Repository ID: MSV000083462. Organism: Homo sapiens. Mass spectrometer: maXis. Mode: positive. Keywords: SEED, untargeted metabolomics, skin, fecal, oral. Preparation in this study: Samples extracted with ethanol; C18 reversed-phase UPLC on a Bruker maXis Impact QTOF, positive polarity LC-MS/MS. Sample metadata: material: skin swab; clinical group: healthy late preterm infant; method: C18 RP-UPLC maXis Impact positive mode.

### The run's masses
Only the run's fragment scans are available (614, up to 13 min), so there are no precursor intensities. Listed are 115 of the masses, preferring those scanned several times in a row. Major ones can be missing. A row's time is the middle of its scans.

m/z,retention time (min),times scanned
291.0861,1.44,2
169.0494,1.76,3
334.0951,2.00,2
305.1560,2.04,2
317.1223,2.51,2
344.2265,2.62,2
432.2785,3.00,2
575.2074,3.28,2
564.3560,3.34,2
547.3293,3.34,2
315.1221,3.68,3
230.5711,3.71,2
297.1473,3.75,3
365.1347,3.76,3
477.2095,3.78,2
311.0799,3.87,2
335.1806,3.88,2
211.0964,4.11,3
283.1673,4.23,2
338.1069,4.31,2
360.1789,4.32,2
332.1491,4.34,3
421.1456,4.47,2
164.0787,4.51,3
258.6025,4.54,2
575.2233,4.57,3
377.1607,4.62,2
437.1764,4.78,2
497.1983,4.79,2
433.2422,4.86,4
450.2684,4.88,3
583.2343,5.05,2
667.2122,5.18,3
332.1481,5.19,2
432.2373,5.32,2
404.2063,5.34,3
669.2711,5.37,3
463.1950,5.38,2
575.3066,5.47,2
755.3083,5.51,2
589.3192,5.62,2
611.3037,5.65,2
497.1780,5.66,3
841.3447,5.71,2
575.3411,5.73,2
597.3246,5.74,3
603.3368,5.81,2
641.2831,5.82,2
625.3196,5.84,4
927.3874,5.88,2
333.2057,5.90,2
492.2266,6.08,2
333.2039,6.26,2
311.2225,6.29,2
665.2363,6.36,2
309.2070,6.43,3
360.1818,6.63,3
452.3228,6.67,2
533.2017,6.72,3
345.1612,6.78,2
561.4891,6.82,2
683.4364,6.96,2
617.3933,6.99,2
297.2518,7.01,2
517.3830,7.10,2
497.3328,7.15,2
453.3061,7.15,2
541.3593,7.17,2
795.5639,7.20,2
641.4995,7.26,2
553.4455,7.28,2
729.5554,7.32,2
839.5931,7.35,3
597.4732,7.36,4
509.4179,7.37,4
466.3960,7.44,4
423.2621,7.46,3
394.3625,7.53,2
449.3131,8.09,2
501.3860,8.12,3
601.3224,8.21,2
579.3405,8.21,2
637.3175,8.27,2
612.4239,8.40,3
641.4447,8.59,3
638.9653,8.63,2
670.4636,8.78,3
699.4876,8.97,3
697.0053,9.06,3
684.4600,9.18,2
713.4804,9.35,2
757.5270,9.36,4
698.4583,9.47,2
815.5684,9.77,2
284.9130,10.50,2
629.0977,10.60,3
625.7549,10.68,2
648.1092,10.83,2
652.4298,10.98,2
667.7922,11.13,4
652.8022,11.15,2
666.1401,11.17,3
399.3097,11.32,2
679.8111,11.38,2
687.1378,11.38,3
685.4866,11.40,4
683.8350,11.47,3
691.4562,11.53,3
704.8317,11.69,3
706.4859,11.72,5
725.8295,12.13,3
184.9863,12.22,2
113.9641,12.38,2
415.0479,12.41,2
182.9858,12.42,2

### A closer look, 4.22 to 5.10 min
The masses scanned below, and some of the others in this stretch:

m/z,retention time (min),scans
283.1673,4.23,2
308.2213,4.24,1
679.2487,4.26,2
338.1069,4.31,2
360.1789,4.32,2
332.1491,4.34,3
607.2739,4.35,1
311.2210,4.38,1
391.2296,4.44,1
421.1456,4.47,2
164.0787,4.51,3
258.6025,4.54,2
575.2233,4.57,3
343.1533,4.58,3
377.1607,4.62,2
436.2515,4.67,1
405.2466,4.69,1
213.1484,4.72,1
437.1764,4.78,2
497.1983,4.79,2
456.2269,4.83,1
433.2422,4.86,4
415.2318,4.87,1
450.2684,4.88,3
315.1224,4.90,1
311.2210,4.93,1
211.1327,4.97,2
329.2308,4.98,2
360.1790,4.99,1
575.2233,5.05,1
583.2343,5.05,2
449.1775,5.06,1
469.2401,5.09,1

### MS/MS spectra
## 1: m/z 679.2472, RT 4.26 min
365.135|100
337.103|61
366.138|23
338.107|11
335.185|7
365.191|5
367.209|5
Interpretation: Tentative formulas, best first: C29H43O18+ 0.28.

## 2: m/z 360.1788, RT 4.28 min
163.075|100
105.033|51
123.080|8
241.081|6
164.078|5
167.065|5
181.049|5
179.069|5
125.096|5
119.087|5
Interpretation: Tentatively Di(propylene glycol) dibenzoate, CC(COCC(C)OC(=O)c1ccccc1)OC(=O)c1ccccc1 (C20H22O5, [M+NH4]+). (p = 0.61).
Candidates for C20H22O5 [M+NH4]+, with the chance of each:
Di(propylene glycol) dibenzoate, CC(COCC(C)OC(=O)c1ccccc1)OC(=O)c1ccccc1: 0.61
2-(2-benzoyloxypropoxy)propyl benzoate, CC(COC(=O)c1ccccc1)OCC(C)OC(=O)c1ccccc1: 0.14
2-(1-benzoyloxypropan-2-yloxy)propyl benzoate, CC(COC(=O)c1ccccc1)OC(C)COC(=O)c1ccccc1: 0.06
3-(3-benzoyloxypropoxy)propyl benzoate, O=C(OCCCOCCCOC(=O)c1ccccc1)c1ccccc1: 0.04
not listed: 0.15
Assigned peaks:
105.033 = C7H5O+
119.087 = C9H11+
123.080 = C8H11O+
125.096 = C8H13O+
163.075 = C10H11O2+
179.069 = C10H11O3+
181.049 = C9H9O4+

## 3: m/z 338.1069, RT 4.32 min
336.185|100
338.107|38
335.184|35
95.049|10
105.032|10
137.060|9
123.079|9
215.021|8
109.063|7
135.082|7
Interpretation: Tentative composition C18H18NaO5+. The selected precursor is its M+1 isotope peak.

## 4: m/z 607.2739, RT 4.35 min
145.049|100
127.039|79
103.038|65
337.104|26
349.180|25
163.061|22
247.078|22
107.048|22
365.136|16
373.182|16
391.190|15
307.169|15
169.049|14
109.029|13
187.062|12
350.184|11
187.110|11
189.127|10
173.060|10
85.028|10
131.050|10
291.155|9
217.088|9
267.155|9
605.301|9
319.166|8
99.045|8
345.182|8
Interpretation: Ion C31H43O12+, likely [M+H]+ of C31H42O12; structure open. (p = 0.89).
Candidates for C31H42O12 [M+H]+, with the chance of each:
CC(O)(CC(=O)O)CC(=O)OCC1OC(OC(CCCCc2ccc(O)cc2)CCc2ccc(O)cc2)C(O)C(O)C1O (in silico): 0.13
not listed: 0.87
Assigned peaks:
85.028 = C4H5O2+
99.045 = C5H7O2+
103.038 = C4H7O3+
107.048 = C7H7O+
109.029 = C6H5O2+
127.039 = C6H7O3+
131.050 = C9H7O+
145.049 = C6H9O4+
163.061 = C6H11O5+
169.049 = C8H9O4+
173.060 = C11H9O2+
187.062 = C8H11O5+
187.110 = C13H15O+
189.127 = C13H17O+
217.088 = C13H13O3+
247.078 = C17H11O2+
307.169 = C21H23O2+
319.166 = C22H23O2+
349.180 = C23H25O3+
373.182 = C18H29O8+

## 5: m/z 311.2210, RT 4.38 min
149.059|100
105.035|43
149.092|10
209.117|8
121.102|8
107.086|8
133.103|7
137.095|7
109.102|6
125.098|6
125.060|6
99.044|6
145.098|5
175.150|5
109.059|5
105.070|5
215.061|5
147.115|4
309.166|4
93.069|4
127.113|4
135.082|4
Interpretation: Tentative composition C18H31O4+. (p = 0.82).
Assigned peaks:
93.069 = C7H9+
99.044 = C5H7O2+
105.035 = C7H5O+
105.070 = C8H9+
107.086 = C8H11+
109.102 = C8H13+
121.102 = C9H13+
125.060 = C7H9O2+
125.098 = C8H13O+
127.113 = C8H15O+
133.103 = C10H13+
135.082 = C9H11O+
137.095 = C9H13O+
149.059 = C9H9O2+
175.150 = C13H19+
209.117 = C12H17O3+

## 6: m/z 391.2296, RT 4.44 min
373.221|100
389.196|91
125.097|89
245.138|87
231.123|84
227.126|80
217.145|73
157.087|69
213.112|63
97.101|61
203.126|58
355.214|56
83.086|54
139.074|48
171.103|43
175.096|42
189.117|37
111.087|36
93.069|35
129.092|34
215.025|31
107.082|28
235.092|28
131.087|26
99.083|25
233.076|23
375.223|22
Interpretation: Tentative composition C19H35O8+.
Assigned peaks:
83.086 = C6H11+
93.069 = C7H9+
97.101 = C7H13+
125.097 = C8H13O+
129.092 = C7H13O2+
131.087 = C10H11+
139.074 = C8H11O2+
157.087 = C8H13O3+
171.103 = C9H15O3+
175.096 = C8H15O4+
213.112 = C11H17O4+
217.145 = C11H21O4+
227.126 = C12H19O4+
231.123 = C11H19O5+
245.138 = C12H21O5+
355.214 = C19H31O6+
373.221 = C19H33O7+

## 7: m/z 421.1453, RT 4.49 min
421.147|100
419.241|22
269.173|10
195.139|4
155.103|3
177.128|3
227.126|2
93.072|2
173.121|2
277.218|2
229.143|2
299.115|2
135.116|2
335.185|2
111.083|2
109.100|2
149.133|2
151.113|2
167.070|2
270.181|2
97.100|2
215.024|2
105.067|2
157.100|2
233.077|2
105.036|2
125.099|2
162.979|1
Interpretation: Tentative composition C19H26NaO9+. This scan alone may not settle the call.

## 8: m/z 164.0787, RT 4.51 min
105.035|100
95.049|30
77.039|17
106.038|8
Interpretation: Composition C10H11O2+; not identified further. The selected precursor is its M+1 isotope peak. (p = 0.97)

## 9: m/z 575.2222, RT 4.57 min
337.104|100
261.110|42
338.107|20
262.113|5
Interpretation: Tentative composition C31H36NaO9+. (p = 0.60).
Assigned peaks:
337.104 = C18H18NaO5+

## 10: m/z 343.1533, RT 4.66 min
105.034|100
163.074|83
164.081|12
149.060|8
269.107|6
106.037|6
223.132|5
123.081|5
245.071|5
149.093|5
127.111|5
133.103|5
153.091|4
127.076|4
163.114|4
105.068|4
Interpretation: Tentatively Di(propylene glycol) dibenzoate, CC(COCC(C)OC(=O)c1ccccc1)OC(=O)c1ccccc1 (C20H22O5, [M+H]+). (p = 0.51).
Candidates for C20H22O5 [M+H]+, with the chance of each:
Di(propylene glycol) dibenzoate, CC(COCC(C)OC(=O)c1ccccc1)OC(=O)c1ccccc1: 0.51
3-(3-benzoyloxypropoxy)propyl benzoate, O=C(OCCCOCCCOC(=O)c1ccccc1)c1ccccc1: 0.16
2-(2-benzoyloxypropoxy)propyl benzoate, CC(COC(=O)c1ccccc1)OCC(C)OC(=O)c1ccccc1: 0.16
3-(2-benzoyloxypropoxy)propyl benzoate, CC(COCCCOC(=O)c1ccccc1)OC(=O)c1ccccc1: 0.06
not listed: 0.11
Assigned peaks:
105.034 = C7H5O+
123.081 = C8H11O+
127.076 = C7H11O2+
127.111 = C8H15O+
133.103 = C10H13+
149.060 = C9H9O2+
153.091 = C9H13O2+
163.074 = C10H11O2+
223.132 = C13H19O3+

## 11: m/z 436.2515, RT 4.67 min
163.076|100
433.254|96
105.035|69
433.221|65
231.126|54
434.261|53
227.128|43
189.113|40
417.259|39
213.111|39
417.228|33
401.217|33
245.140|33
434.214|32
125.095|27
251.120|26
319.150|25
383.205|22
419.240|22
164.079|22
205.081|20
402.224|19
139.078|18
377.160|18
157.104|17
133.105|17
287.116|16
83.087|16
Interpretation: Composition C20H38NO9+; not identified further. This scan alone may not settle the call. (p = 0.95).
Assigned peaks:
83.087 = C6H11+
105.035 = C7H5O+
125.095 = C8H13O+
163.076 = C10H11O2+
189.113 = C9H17O4+
213.111 = C11H17O4+
227.128 = C12H19O4+
245.140 = C12H21O5+
383.205 = C20H31O7+
401.217 = C20H33O8+

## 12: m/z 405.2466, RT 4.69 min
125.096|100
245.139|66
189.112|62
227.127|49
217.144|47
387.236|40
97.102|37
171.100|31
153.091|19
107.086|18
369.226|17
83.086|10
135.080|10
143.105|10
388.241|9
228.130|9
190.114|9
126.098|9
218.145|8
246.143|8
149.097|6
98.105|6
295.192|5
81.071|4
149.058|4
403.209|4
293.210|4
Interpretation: Tentative composition C20H37O8+.
Assigned peaks:
81.071 = C6H9+
83.086 = C6H11+
97.102 = C7H13+
107.086 = C8H11+
125.096 = C8H13O+
135.080 = C9H11O+
143.105 = C8H15O2+
149.058 = C9H9O2+
149.097 = C10H13O+
153.091 = C9H13O2+
171.100 = C9H15O3+
189.112 = C9H17O4+
217.144 = C11H21O4+
227.127 = C12H19O4+
245.139 = C12H21O5+
293.210 = C18H29O3+
295.192 = C17H27O4+
369.226 = C20H33O6+
387.236 = C20H35O7+

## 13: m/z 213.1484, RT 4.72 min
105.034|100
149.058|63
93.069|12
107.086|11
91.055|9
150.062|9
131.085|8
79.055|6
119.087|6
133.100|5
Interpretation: Composition C12H21O3+; not identified further. This scan alone may not settle the call. (p = 0.97).
Assigned peaks:
79.055 = C6H7+
91.055 = C7H7+
93.069 = C7H9+
105.034 = C7H5O+
107.086 = C8H11+
119.087 = C9H11+
131.085 = C10H11+
133.100 = C10H13+

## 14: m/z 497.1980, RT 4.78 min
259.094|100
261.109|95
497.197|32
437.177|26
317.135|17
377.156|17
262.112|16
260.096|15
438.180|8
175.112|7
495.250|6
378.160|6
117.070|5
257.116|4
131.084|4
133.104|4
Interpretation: Ion C22H34NaO11+, likely [M+Na]+ of C22H34O11; structure open. This scan alone may not settle the call. (p = 0.91).
Assigned peaks:
117.070 = C9H9+
175.112 = C12H15O+
261.109 = C13H18NaO4+
317.135 = C16H22NaO5+
437.177 = C20H30NaO9+
497.197 = C22H34NaO11+ (precursor)

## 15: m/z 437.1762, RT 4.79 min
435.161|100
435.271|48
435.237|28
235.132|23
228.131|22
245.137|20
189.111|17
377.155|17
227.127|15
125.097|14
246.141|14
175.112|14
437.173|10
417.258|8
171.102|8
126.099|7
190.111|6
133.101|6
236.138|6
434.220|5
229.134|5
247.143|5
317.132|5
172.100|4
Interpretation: Ion C20H30NaO9+, likely [M+Na]+ of C20H30O9; structure open.

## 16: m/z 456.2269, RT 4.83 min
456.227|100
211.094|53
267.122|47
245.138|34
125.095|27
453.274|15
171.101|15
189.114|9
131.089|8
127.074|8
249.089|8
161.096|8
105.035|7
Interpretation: Tentative composition C21H36NaO9+.

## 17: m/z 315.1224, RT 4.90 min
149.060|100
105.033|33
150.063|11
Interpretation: Tentatively Diethylene glycol dibenzoate, O=C(OCCOCCOC(=O)c1ccccc1)c1ccccc1 (C18H18O5, [M+H]+). (p = 0.56).
Candidates for C18H18O5 [M+H]+, with the chance of each:
Diethylene glycol dibenzoate, O=C(OCCOCCOC(=O)c1ccccc1)c1ccccc1: 0.56
not listed: 0.44
Assigned peaks:
105.033 = C7H5O+
149.060 = C9H9O2+

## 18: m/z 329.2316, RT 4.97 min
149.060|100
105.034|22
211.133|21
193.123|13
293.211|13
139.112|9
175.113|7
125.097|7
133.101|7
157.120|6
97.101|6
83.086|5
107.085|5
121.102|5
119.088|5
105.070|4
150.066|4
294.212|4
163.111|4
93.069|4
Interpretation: A weak lead: FA 18:2;O3, C18H32O5, [M+H]+. (p = 0.57).
Assigned peaks:
83.086 = C6H11+
93.069 = C7H9+
97.101 = C7H13+
105.034 = C7H5O+
105.070 = C8H9+
107.085 = C8H11+
121.102 = C9H13+
125.097 = C8H13O+
133.101 = C10H13+
139.112 = C9H15O+
149.060 = C9H9O2+
163.111 = C11H15O+
175.113 = C12H15O+
211.133 = C12H19O3+
293.211 = C18H29O3+

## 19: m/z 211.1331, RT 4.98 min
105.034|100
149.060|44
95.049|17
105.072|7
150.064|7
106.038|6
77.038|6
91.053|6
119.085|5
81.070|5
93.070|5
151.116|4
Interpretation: Ion C12H19O3+, likely [M+H]+ of C12H18O3; structure open. (p = 0.85).
Assigned peaks:
77.038 = C6H5+
81.070 = C6H9+
91.053 = C7H7+
93.070 = C7H9+
95.049 = C6H7O+
105.034 = C7H5O+
105.072 = C8H9+
119.085 = C9H11+
149.060 = C9H9O2+

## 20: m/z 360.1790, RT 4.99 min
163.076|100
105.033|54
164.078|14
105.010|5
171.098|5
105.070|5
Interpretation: Tentatively Di(propylene glycol) dibenzoate, CC(COCC(C)OC(=O)c1ccccc1)OC(=O)c1ccccc1 (C20H22O5, [M+NH4]+). (p = 0.63). Class: Benzene and substituted derivatives.
Candidates for C20H22O5 [M+NH4]+, with the chance of each:
Di(propylene glycol) dibenzoate, CC(COCC(C)OC(=O)c1ccccc1)OC(=O)c1ccccc1: 0.63
2-(2-benzoyloxypropoxy)propyl benzoate, CC(COC(=O)c1ccccc1)OCC(C)OC(=O)c1ccccc1: 0.14
2-(1-benzoyloxypropan-2-yloxy)propyl benzoate, CC(COC(=O)c1ccccc1)OC(C)COC(=O)c1ccccc1: 0.06
3-(3-benzoyloxypropoxy)propyl benzoate, O=C(OCCCOCCCOC(=O)c1ccccc1)c1ccccc1: 0.04
not listed: 0.13
Assigned peaks:
105.033 = C7H5O+
105.070 = C8H9+
163.076 = C10H11O2+

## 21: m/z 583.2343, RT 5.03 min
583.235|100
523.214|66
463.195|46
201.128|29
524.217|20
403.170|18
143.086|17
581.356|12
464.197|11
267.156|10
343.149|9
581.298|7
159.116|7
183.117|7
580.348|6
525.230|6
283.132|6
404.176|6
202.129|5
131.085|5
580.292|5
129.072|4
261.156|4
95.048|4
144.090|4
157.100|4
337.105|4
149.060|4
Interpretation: Tentative composition C26H40NaO13+. (p = 0.58).
Assigned peaks:
129.072 = C10H9+
143.086 = C11H11+
149.060 = C9H9O2+
201.128 = C14H17O+
267.156 = C13H24NaO4+
343.149 = C18H24NaO5+
403.170 = C20H28NaO7+
523.214 = C24H36NaO11+
583.235 = C26H40NaO13+ (precursor)

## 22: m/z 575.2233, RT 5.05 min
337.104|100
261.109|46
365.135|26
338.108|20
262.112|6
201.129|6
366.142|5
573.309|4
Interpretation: Tentative composition C31H36NaO9+. (p = 0.60).
Assigned peaks:
201.129 = C14H17O+
261.109 = C13H18NaO4+

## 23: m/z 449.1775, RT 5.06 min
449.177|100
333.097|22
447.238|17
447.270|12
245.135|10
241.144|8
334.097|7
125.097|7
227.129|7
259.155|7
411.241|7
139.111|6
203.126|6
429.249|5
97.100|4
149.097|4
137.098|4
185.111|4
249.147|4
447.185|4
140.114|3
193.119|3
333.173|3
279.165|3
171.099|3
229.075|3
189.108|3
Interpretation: Tentative composition C21H30NaO9+. This scan alone may not settle the call. (p = 0.88).
Assigned peaks:
97.100 = C7H13+
125.097 = C8H13O+
149.097 = C10H13O+
171.099 = C7H16NaO3+
193.119 = C10H18NaO2+
203.126 = C10H19O4+
227.129 = C12H19O4+
241.144 = C13H21O4+
259.155 = C13H23O5+
333.097 = C15H18NaO7+
333.173 = C19H25O5+
449.177 = C21H30NaO9+ (precursor)

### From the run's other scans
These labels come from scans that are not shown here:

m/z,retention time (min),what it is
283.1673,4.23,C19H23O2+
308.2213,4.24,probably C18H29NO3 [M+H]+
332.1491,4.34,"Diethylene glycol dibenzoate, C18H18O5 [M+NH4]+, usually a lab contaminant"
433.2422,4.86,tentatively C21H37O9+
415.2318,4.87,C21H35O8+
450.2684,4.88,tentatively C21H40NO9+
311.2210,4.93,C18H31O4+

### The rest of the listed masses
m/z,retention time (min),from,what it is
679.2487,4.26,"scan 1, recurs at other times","unassigned (perhaps background, or a peak's tail)"
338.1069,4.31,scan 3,perhaps an isotope peak of C18H18NaO5+
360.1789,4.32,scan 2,"tentatively Di(propylene glycol) dibenzoate, C20H22O5 [M+NH4]+, usually a lab contaminant"
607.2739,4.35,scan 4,probably C31H42O12 [M+H]+
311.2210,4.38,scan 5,tentatively C18H31O4+
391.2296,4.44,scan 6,tentatively C19H35O8+
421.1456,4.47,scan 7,tentatively C19H26NaO9+
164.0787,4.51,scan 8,perhaps an isotope peak of C10H11O2+
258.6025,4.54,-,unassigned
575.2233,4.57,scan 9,tentatively C31H36NaO9+
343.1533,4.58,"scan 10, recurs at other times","tentatively Di(propylene glycol) dibenzoate, C20H22O5 [M+H]+, usually a lab contaminant (perhaps background, or a peak's tail)"
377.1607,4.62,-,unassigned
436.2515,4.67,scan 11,probably C20H38NO9+
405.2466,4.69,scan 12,tentatively C20H37O8+
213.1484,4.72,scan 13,probably C12H21O3+
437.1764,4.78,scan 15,probably C20H30O9 [M+Na]+
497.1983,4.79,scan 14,probably C22H34O11 [M+Na]+
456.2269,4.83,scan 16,perhaps an isotope peak of C21H36NaO9+
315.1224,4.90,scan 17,"tentatively Diethylene glycol dibenzoate, C18H18O5 [M+H]+, usually a lab contaminant"
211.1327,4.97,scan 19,probably C12H18O3 [M+H]+
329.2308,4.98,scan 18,"tentatively FA 18:2;O3, C18H32O5 [M+H]+"
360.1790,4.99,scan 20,"tentatively Di(propylene glycol) dibenzoate, C20H22O5 [M+NH4]+, usually a lab contaminant"
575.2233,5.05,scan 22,tentatively C31H36NaO9+
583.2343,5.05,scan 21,tentatively C26H40NaO13+
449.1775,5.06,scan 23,tentatively C21H30NaO9+
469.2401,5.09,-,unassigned